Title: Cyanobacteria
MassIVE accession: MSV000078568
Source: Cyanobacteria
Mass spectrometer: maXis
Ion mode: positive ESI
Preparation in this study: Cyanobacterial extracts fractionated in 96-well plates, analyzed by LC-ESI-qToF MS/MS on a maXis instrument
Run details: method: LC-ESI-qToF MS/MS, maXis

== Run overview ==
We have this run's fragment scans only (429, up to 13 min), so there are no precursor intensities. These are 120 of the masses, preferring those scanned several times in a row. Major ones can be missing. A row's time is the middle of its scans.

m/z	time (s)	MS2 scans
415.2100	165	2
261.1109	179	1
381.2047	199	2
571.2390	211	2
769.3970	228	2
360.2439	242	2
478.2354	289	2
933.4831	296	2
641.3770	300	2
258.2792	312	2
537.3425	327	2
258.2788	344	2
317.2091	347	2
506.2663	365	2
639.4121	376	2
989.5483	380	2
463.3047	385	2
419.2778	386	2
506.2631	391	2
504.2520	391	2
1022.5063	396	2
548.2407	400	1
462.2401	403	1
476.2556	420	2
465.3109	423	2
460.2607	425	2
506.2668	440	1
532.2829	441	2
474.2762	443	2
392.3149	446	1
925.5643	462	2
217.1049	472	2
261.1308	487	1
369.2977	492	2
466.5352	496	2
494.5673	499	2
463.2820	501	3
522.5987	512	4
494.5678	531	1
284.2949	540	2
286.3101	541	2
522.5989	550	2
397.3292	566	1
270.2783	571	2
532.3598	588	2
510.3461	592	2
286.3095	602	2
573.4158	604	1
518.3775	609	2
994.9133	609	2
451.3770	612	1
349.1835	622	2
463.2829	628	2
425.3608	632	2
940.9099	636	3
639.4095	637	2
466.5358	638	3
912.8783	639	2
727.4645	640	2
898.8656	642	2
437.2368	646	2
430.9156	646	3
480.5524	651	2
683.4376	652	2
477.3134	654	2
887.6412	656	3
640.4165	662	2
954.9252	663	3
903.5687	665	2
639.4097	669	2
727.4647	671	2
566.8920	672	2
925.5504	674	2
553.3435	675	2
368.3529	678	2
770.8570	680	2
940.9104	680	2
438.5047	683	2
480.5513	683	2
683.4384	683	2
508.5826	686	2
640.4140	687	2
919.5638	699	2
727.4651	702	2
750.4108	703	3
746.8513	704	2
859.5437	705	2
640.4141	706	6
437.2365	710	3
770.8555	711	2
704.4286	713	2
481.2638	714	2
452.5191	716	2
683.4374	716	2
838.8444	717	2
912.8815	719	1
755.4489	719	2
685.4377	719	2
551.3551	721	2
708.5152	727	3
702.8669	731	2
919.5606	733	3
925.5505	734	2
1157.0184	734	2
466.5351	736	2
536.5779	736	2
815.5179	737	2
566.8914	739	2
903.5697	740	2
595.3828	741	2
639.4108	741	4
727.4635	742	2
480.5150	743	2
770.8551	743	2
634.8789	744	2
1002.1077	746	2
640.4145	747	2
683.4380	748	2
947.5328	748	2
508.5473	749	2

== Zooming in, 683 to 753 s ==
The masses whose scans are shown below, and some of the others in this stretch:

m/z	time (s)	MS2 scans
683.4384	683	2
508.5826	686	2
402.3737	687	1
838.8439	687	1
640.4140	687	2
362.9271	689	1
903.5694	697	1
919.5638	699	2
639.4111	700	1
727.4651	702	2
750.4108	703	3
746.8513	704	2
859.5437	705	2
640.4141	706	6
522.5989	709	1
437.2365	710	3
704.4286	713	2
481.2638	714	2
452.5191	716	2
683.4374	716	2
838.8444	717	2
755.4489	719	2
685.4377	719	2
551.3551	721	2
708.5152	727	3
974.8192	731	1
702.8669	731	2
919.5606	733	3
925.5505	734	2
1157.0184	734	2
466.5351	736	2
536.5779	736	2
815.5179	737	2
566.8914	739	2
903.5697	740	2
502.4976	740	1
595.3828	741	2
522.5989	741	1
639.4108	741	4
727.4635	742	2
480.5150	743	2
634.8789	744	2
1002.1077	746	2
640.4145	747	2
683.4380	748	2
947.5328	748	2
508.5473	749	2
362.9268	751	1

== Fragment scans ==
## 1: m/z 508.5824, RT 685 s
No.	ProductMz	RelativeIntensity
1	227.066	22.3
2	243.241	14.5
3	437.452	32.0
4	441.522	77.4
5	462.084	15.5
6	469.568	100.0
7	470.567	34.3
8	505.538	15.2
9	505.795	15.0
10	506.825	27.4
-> Tentative composition C35H74N+. A better scan would help confirm this.

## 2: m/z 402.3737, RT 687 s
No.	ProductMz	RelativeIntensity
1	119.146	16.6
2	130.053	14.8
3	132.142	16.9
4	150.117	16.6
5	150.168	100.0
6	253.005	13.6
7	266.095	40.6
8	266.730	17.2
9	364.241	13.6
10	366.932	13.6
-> Tentative composition C27H48NO+. A better scan would help confirm this. Much of the strong signal is not assigned to this ion.

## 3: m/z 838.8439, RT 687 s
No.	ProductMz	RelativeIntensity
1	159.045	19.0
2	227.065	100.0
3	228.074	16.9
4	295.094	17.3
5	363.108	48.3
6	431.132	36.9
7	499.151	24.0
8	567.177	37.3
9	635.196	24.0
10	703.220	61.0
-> Reads as salt cluster ion. A better scan would help confirm this.

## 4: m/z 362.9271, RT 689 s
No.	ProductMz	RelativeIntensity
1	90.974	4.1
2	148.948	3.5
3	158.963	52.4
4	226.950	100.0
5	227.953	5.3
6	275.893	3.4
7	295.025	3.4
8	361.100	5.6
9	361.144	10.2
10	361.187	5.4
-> Reads as salt cluster ion.

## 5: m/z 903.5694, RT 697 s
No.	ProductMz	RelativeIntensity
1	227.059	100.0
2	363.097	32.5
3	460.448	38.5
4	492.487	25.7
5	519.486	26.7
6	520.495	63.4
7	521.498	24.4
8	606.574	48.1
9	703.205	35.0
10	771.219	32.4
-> Tentative composition C55H75N4O7+. A better scan would help confirm this.

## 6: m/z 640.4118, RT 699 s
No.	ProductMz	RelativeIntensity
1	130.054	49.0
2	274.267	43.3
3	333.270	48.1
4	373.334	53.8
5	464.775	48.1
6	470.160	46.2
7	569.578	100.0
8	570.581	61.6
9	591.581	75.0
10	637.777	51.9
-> Tentative composition C33H60NaO10+. The selected precursor is its M+1 isotope peak.

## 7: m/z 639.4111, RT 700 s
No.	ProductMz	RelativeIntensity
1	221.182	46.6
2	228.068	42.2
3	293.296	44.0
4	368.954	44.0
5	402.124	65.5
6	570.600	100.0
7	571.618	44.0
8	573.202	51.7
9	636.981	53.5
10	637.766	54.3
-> Tentative composition C33H60NaO10+. A better scan would help confirm this.

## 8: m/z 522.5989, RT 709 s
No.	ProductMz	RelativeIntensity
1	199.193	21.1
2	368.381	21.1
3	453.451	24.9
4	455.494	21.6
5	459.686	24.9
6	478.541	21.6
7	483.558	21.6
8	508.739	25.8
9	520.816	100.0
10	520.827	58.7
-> Tentative composition C36H76N+. A better scan would help confirm this.

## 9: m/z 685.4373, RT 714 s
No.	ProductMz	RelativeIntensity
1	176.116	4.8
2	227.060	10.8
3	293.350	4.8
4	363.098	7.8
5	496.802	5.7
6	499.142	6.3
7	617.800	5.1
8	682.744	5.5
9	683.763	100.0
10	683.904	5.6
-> Ion formula C42H63NaO4P+; adduct and structure open. This ion alone may not settle the call.

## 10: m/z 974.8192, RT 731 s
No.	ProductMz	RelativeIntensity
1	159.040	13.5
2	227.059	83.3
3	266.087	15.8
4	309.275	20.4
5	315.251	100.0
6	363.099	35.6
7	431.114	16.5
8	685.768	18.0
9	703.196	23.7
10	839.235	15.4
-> Tentative composition C63H108NO6+. A better scan would help confirm this.
Peak assignments: 315.251 C18H35O4+; 309.275 C20H37O2+

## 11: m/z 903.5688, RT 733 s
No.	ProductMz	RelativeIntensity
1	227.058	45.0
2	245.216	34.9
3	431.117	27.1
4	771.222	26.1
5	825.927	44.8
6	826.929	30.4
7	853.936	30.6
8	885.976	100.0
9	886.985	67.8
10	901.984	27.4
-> Tentative composition C55H75N4O7+. A better scan would help confirm this.

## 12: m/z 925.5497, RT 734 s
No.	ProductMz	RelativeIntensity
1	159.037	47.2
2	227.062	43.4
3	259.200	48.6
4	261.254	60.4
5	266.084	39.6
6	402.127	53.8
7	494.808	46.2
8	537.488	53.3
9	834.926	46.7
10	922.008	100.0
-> Tentative composition C55H74N4NaO7+. This ion alone may not settle the call.

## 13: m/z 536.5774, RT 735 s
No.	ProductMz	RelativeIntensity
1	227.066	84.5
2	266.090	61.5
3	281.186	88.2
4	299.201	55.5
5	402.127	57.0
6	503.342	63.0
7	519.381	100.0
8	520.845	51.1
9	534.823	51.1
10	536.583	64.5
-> Tentative composition C36H74NO+. A better scan would help confirm this. Much of the strong signal is not assigned to this ion.

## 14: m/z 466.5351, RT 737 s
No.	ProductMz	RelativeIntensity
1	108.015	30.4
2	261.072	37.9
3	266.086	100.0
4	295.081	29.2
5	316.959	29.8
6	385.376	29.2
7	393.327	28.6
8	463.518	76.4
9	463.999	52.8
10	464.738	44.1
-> Tentative composition C32H68N+. A better scan would help confirm this.

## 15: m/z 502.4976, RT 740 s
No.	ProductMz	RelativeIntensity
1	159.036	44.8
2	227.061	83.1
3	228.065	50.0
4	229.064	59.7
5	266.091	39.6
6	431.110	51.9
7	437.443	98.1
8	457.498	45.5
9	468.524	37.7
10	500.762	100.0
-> Tentative composition C32H65NNaO+. This ion alone may not settle the call.

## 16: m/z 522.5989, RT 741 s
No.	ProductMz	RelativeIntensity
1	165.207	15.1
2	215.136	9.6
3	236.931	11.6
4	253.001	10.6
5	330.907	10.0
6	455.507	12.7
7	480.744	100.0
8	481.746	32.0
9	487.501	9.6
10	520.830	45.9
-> Tentative composition C36H76N+. A better scan would help confirm this.

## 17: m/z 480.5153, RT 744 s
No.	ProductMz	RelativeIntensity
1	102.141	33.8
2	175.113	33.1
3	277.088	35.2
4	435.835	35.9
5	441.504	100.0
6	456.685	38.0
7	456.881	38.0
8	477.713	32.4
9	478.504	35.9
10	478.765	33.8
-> Tentative composition C32H66NO+. A better scan would help confirm this.

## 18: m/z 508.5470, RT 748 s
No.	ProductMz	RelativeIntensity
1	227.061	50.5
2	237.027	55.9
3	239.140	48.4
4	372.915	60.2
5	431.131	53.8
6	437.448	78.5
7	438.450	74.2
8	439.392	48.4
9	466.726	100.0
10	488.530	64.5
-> Tentative composition C34H70NO+. A better scan would help confirm this.

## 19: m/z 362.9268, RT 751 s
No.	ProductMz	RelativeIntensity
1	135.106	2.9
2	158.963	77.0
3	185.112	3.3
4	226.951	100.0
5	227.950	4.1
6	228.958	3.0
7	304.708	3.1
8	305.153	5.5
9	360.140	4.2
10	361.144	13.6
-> Reads as salt cluster ion.

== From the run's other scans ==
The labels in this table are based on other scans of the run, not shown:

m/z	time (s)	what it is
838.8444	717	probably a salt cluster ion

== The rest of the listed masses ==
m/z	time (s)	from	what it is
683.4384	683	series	probably a PEG-type polymer or detergent, one of a series with steps of C2H4O
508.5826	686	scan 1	tentatively C35H74N+
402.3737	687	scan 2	tentatively C27H48NO+ (the spectrum may be mixed)
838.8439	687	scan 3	probably a salt cluster ion
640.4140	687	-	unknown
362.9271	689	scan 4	probably a salt cluster ion
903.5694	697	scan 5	tentatively C55H75N4O7+
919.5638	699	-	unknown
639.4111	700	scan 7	tentatively C33H60NaO10+, in a PEG-type series, so probably a contaminant
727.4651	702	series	probably a PEG-type polymer or detergent, one of a series with steps of C2H4O
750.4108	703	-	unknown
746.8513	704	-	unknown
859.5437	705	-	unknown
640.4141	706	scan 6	perhaps an isotope peak of C33H60NaO10+
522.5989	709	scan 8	tentatively C36H76N+
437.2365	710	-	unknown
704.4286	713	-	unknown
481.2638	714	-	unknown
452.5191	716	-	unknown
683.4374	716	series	probably a PEG-type polymer or detergent, one of a series with steps of C2H4O
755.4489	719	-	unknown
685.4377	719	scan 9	probably C42H63NaO4P+
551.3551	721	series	probably a PEG-type polymer or detergent, one of a series with steps of C2H4O
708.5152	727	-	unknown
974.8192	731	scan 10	tentatively C63H108NO6+
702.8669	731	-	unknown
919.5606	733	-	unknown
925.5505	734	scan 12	tentatively C55H74N4NaO7+
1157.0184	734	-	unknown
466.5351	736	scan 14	tentatively C32H68N+
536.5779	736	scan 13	tentatively C36H74NO+ (the spectrum may be mixed)
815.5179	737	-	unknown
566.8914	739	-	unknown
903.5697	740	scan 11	tentatively C55H75N4O7+
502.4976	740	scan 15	tentatively C32H65NNaO+
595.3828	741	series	probably a PEG-type polymer or detergent, one of a series with steps of C2H4O
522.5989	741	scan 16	tentatively C36H76N+
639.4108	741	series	probably a PEG-type polymer or detergent, one of a series with steps of C2H4O
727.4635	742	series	probably a PEG-type polymer or detergent, one of a series with steps of C2H4O
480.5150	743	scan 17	tentatively C32H66NO+
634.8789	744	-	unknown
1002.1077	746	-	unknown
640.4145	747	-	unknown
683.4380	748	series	probably a PEG-type polymer or detergent, one of a series with steps of C2H4O
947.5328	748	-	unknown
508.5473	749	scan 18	tentatively C34H70NO+
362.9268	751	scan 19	probably a salt cluster ion